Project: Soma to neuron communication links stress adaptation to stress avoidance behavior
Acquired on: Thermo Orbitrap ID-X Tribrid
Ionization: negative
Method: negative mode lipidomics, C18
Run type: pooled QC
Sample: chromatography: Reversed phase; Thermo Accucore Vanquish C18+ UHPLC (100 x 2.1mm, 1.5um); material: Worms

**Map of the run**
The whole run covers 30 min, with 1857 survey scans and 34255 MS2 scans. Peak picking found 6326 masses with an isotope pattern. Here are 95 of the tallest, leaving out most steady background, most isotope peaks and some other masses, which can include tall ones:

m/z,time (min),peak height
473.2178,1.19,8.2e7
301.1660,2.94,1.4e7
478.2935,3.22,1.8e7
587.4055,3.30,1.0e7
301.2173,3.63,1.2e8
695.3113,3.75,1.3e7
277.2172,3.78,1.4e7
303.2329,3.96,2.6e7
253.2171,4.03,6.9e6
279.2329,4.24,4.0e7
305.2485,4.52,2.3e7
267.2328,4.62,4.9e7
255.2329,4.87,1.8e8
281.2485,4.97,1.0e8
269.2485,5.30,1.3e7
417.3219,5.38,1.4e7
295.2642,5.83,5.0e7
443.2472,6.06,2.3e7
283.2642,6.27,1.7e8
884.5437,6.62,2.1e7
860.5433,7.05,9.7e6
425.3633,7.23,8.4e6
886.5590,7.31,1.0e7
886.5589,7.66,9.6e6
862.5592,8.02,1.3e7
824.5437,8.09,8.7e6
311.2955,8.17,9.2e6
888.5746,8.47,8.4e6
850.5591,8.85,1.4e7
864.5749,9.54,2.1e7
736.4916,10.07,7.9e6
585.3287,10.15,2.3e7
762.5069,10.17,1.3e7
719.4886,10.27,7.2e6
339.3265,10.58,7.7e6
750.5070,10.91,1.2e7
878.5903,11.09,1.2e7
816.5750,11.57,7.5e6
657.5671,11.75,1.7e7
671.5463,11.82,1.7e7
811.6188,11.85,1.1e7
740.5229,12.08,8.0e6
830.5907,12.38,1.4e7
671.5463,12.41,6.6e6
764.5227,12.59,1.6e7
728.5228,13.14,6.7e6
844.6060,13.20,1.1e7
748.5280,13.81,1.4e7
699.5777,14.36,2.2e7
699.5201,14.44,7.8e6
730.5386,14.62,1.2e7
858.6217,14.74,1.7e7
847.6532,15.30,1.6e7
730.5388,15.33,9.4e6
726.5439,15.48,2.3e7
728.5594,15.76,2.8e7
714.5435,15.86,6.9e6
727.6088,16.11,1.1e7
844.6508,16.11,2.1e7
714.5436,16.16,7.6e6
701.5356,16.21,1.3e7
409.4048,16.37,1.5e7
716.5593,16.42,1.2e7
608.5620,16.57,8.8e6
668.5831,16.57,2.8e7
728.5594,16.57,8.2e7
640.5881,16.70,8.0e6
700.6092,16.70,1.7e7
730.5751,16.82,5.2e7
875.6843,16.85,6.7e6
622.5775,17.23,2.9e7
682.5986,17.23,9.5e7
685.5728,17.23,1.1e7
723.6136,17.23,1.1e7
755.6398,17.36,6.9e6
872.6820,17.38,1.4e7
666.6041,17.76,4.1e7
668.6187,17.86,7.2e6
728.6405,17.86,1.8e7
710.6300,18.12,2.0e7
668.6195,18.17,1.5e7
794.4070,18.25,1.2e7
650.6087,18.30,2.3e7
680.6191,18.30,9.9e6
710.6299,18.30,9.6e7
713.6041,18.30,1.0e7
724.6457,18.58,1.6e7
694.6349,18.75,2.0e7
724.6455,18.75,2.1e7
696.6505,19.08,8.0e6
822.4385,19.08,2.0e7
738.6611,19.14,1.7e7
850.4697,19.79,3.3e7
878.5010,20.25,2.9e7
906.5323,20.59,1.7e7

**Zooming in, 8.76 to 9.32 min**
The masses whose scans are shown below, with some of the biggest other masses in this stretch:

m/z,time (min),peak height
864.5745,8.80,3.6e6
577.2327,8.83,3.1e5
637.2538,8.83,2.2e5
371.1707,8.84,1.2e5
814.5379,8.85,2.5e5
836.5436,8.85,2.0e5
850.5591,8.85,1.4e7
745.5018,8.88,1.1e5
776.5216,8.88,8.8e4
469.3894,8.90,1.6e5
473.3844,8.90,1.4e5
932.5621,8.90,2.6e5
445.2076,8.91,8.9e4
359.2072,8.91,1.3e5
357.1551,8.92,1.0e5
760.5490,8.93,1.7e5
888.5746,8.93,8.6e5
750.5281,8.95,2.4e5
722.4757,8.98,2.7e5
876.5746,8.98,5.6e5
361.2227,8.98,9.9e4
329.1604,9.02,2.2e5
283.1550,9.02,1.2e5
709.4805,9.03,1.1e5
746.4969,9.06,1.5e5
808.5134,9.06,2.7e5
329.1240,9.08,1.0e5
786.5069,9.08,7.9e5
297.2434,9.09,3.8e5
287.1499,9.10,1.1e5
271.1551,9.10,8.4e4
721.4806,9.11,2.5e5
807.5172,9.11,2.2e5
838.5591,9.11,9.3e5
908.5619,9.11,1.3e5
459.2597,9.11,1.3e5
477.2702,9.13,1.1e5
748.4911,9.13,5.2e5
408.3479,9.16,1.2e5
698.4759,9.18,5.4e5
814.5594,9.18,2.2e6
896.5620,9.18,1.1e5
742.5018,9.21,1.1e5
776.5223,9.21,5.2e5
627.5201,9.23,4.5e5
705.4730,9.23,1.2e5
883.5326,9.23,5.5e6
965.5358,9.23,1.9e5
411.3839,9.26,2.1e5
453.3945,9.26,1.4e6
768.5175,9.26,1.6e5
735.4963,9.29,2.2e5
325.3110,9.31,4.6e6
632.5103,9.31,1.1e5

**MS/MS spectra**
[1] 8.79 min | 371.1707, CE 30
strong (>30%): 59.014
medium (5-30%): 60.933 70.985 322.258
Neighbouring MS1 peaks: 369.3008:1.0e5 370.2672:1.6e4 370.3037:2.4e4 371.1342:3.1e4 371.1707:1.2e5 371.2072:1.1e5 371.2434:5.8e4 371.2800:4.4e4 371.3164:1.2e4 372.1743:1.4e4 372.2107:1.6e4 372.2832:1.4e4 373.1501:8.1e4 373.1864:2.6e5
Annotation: Best ion formula, uncertain: C18H27O8-. The spectrum may be mixed.
Peaks:
  59.014 C2H3O2-

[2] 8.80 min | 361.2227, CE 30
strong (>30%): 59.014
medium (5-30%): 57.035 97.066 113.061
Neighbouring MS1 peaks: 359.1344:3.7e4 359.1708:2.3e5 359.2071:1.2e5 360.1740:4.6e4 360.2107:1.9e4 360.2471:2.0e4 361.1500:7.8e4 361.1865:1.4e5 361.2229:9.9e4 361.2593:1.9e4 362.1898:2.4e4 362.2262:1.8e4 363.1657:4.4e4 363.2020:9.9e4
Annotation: Best ion formula, uncertain: C18H33O7-. The spectrum may be mixed.
Peaks:
  57.035 C3H5O-
  59.014 C2H3O2-
  97.066 C6H9O-
  113.061 C6H9O2-

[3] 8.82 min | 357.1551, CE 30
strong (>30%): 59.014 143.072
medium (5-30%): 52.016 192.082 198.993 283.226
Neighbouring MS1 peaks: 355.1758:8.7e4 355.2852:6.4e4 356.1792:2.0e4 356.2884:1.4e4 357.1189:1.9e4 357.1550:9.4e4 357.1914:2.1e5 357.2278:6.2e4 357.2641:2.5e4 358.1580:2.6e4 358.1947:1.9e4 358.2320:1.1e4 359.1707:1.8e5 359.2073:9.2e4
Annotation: Ion formula C17H25O8-; adduct and structure open. A better scan would help confirm this. The spectrum may be mixed.
Peaks:
  59.014 C2H3O2-
  143.072 C7H11O3-

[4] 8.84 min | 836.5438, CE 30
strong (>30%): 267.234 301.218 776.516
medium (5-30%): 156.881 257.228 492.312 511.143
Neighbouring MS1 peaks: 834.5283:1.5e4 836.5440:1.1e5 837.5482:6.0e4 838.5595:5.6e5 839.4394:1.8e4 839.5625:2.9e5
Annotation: Ion C46H79NO10P-, likely [M+HCOO]- of C45H78NO8P; structure open. Class: Glycerophospholipids.
Peaks:
  257.228 C19H29-
  267.234 C17H31O2-
  301.218 C20H29O2-

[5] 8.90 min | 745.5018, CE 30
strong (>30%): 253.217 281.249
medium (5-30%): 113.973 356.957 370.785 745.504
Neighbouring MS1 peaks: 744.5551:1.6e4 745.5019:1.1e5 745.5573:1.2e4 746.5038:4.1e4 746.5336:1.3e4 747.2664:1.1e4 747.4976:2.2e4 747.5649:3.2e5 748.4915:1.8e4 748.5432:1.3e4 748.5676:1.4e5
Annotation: Ion C40H74O10P-, likely [M-H]- of C40H75O10P; structure open. Class: Glycerophospholipids.
Peaks:
  253.217 C16H29O2-
  281.249 C18H33O2-
  745.504 precursor

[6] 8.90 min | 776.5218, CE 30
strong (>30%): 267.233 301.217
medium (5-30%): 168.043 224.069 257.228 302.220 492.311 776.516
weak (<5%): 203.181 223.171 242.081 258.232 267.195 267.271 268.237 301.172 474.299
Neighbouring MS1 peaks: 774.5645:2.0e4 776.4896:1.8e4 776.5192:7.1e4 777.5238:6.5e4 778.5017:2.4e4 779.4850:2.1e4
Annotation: Ion C44H75NO8P-, likely [M-H]- of C44H76NO8P; structure open. Class: Glycerophospholipids.
Possible structures for C44H76NO8P [M-H]- (probability):
  CCC=CCC=CCC=CCC=CCC=CCCCC(=O)OC(COC(=O)CCCCCCCC=CCCCCCCC)COP(=O)(O)OCCN(C)C (in silico) 13%
  CCC=CCC=CCC=CCC=CCC=CCCCC(=O)OCC(COP(=O)(O)OCCN(C)C)OC(=O)CCCCCCCC=CCCCCCCC (in silico) 3%
  other 84%
Peaks:
  168.043 C4H11NO4P-
  203.181 C15H23-
  224.069 C7H15NO5P-
  257.228 C19H29-
  267.233 C17H31O2-
  301.217 C20H29O2-
  776.516 precursor

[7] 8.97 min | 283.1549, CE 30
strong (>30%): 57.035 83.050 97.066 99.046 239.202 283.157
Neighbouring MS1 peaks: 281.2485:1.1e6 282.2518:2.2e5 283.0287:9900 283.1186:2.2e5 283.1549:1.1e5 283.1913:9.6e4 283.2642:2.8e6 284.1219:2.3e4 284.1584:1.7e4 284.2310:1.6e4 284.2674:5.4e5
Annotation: Ion formula C15H23O5-; adduct and structure open. A better scan would help confirm this. The spectrum may be mixed.
Possible structures for C15H24O5 [M-H]- (probability):
  Harzianol acid, CC(=CC(=O)O)CC(C)CC(C)C(O)C1CCC(=O)O1 7%
  COC(=O)C(CC1CCC(C)O1)(C(=O)O)C1CCCC1 3%
  other 90%
Peaks:
  57.035 C3H5O-
  83.050 C5H7O-
  97.066 C6H9O-
  99.046 C5H7O2-
  283.157 precursor

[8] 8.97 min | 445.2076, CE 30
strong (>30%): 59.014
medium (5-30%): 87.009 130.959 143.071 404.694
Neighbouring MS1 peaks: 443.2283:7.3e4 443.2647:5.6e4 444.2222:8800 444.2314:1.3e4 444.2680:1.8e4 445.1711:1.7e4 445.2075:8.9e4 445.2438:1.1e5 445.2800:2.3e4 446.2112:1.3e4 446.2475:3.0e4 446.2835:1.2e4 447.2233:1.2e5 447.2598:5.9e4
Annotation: Ion formula C21H33O10-; adduct and structure open. A better scan would help confirm this. The spectrum may be mixed.
Peaks:
  59.014 C2H3O2-
  87.009 C3H3O3-
  143.071 C7H11O3-

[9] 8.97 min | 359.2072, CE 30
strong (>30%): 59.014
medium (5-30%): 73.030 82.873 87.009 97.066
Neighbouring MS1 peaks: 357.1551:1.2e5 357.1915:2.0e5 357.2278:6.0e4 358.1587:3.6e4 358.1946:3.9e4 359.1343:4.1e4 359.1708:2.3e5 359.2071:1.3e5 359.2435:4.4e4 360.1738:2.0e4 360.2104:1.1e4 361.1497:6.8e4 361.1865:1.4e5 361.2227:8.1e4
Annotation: Best ion formula, uncertain: C18H31O7-. The spectrum may be mixed.
Peaks:
  59.014 C2H3O2-
  73.030 C3H5O2-
  87.009 C3H3O3-
  97.066 C6H9O-

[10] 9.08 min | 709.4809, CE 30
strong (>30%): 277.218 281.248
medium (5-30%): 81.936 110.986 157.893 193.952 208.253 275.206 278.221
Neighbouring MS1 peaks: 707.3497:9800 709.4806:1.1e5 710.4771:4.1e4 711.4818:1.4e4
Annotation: Ion C40H70O8P-, likely [M-H]- of C40H71O8P; structure open. Class: Glycerophospholipids.
Possible structures for C40H71O8P [M-H]- (probability):
  CCC=CCC=CCC=CCCCCCCCC(=O)OC(COC(=O)CCCCCCCC=CCCCCCCCC)COP(=O)(O)OC 48%
  other 52%
Peaks:
  110.986 CH4O4P-
  277.218 C18H29O2-
  281.248 C18H33O2-

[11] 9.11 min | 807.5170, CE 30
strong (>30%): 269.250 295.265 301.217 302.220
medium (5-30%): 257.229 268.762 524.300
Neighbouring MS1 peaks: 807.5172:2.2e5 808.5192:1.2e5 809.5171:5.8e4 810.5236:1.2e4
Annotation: Ion C45H76O10P-, likely [M-H]- of C45H77O10P; structure open.

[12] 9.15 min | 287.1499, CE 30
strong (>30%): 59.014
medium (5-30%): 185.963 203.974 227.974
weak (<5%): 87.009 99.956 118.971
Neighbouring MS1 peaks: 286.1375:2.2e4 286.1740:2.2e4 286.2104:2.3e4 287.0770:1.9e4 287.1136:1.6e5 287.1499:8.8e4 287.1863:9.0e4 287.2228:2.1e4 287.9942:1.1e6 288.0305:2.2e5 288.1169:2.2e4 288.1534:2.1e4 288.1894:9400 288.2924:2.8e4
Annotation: Best ion formula, uncertain: C14H23O6-. The spectrum may be mixed.
Peaks:
  59.014 C2H3O2-
  87.009 C3H3O3-

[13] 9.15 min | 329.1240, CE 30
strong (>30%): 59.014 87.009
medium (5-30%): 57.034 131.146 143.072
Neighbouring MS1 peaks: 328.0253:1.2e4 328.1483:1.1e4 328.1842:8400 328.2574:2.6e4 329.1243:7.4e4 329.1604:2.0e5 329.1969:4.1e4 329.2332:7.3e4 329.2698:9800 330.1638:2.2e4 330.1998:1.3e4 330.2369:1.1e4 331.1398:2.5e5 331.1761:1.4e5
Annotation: Best ion formula, uncertain: C15H21O8-. A better scan would help confirm this. The spectrum may be mixed.
Peaks:
  57.034 C3H5O-
  59.014 C2H3O2-
  87.009 C3H3O3-
  143.072 C7H11O3-

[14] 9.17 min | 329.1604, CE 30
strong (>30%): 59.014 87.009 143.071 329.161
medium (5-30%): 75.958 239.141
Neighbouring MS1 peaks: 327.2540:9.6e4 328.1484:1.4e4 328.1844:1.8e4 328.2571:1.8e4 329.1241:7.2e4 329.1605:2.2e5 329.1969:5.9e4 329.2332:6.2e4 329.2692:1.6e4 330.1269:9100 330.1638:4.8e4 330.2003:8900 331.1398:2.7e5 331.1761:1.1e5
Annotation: Best ion formula, uncertain: C16H25O7-. A better scan would help confirm this.
Peaks:
  59.014 C2H3O2-
  87.009 C3H3O3-
  143.071 C7H11O3-
  329.161 precursor

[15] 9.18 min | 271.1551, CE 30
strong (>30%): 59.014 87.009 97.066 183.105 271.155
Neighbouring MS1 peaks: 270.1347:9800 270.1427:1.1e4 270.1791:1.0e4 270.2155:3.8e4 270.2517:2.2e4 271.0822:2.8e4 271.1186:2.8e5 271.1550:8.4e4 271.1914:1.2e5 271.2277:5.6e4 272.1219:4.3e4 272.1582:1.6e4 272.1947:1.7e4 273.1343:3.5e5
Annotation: Best ion formula, uncertain: C14H23O5-. The spectrum may be mixed.
Peaks:
  59.014 C2H3O2-
  87.009 C3H3O3-
  97.066 C6H9O-
  271.155 precursor

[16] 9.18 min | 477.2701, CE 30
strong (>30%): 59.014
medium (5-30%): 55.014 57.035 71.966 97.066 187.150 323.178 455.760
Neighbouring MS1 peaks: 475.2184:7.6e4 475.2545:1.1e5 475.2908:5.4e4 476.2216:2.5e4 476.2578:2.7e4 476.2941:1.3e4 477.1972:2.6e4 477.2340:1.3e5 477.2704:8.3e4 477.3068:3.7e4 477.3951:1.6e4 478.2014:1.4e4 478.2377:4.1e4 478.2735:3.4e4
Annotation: Best ion formula, uncertain: C23H41O10-. Another ion of the same compound would help confirm this. The spectrum may be mixed.
Peaks:
  57.035 C3H5O-
  59.014 C2H3O2-
  97.066 C6H9O-

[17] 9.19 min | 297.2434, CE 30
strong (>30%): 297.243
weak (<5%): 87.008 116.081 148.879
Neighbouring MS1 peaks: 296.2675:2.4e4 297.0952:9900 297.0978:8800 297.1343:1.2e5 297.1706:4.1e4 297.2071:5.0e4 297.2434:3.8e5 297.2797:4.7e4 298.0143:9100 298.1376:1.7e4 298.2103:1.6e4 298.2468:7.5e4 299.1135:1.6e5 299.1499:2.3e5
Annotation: Ion formula C18H33O3-; adduct and structure open. A better scan would help confirm this.

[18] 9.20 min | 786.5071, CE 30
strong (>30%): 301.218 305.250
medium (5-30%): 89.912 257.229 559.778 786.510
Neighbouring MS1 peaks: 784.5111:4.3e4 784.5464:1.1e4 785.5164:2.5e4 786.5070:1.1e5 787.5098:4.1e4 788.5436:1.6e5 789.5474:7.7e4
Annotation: Tentatively the lipid PE 40:8 (C45H74NO8P, [M-H]-).

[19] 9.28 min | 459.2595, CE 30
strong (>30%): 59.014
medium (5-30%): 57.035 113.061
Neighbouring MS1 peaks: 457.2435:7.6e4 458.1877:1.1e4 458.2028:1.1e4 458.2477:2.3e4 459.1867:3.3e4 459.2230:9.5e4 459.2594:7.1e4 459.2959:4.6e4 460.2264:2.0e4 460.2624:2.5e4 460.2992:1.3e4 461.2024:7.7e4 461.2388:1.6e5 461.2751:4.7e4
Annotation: Best ion formula, uncertain: C23H39O9-. The spectrum may be mixed.
Peaks:
  57.035 C3H5O-
  59.014 C2H3O2-
  113.061 C6H9O2-

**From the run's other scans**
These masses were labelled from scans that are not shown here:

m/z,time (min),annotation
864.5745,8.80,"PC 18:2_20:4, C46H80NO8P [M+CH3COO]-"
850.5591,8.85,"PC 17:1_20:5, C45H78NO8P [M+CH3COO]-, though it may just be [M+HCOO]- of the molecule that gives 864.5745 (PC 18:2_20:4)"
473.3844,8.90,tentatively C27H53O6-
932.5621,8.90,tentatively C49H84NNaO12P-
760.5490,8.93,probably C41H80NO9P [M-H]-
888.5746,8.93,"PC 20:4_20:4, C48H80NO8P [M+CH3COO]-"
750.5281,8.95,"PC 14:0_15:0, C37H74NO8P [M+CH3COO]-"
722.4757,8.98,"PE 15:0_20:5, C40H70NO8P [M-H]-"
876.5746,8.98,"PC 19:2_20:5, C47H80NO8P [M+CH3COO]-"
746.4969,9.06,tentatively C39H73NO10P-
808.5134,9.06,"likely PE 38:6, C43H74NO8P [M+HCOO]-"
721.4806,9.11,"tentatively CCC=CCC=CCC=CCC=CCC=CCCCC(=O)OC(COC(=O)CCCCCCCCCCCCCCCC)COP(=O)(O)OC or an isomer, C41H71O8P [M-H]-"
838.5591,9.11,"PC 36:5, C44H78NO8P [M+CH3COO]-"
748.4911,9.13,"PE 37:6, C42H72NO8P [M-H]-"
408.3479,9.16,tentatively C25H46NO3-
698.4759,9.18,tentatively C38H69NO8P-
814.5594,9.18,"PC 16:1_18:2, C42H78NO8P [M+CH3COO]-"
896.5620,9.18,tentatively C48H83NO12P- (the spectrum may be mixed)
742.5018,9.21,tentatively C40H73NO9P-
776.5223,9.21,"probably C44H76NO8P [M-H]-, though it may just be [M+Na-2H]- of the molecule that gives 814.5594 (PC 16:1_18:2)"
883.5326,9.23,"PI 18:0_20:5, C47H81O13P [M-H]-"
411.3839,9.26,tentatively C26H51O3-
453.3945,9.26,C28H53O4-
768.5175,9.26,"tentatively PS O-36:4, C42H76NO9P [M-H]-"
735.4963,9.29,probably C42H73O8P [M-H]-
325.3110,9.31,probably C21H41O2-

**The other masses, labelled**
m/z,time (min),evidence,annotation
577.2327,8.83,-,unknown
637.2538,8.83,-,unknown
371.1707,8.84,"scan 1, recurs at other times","tentatively C18H27O8- (the spectrum may be mixed) (perhaps background, or a peak's tail)"
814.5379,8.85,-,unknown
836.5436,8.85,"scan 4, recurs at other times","probably C45H78NO8P [M+HCOO]- (perhaps background, or a peak's tail)"
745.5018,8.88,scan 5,probably C40H75O10P [M-H]-
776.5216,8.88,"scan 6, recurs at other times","probably C44H76NO8P [M-H]- (perhaps background, or a peak's tail)"
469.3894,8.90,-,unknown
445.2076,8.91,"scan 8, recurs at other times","probably C21H33O10- (the spectrum may be mixed) (perhaps background, or a peak's tail)"
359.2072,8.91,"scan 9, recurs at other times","tentatively C18H31O7- (the spectrum may be mixed) (perhaps background, or a peak's tail)"
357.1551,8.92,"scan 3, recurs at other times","probably C17H25O8- (the spectrum may be mixed) (perhaps background, or a peak's tail)"
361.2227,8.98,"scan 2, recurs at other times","tentatively C18H33O7- (the spectrum may be mixed) (perhaps background, or a peak's tail)"
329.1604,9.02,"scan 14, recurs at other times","tentatively C16H25O7- (perhaps background, or a peak's tail)"
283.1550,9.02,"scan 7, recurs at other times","probably C15H23O5- (the spectrum may be mixed) (perhaps background, or a peak's tail)"
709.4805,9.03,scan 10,probably C40H71O8P [M-H]-
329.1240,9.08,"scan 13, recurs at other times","tentatively C15H21O8- (the spectrum may be mixed) (perhaps background, or a peak's tail)"
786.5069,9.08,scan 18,"tentatively PE 40:8, C45H74NO8P [M-H]-"
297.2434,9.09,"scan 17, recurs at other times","probably C18H33O3- (perhaps background, or a peak's tail)"
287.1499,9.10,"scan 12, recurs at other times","tentatively C14H23O6- (the spectrum may be mixed) (perhaps background, or a peak's tail)"
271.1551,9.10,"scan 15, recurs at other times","tentatively C14H23O5- (the spectrum may be mixed) (perhaps background, or a peak's tail)"
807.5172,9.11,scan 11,probably C45H77O10P [M-H]-
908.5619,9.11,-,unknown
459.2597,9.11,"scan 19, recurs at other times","tentatively C23H39O9- (the spectrum may be mixed) (perhaps background, or a peak's tail)"
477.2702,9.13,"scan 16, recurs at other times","tentatively C23H41O10- (the spectrum may be mixed) (perhaps background, or a peak's tail)"
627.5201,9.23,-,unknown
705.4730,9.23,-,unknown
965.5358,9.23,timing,probably [M-H+CH3COONa]- of the molecule that gives 883.5326 (PI 18:0_20:5)
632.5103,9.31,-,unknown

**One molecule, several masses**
- At 9.23 min, 2 masses probably come from one molecule, PI 18:0_20:5 (C47H81O13P): 883.5326 [M-H]- and 965.5358 [M-H+CH3COONa]-.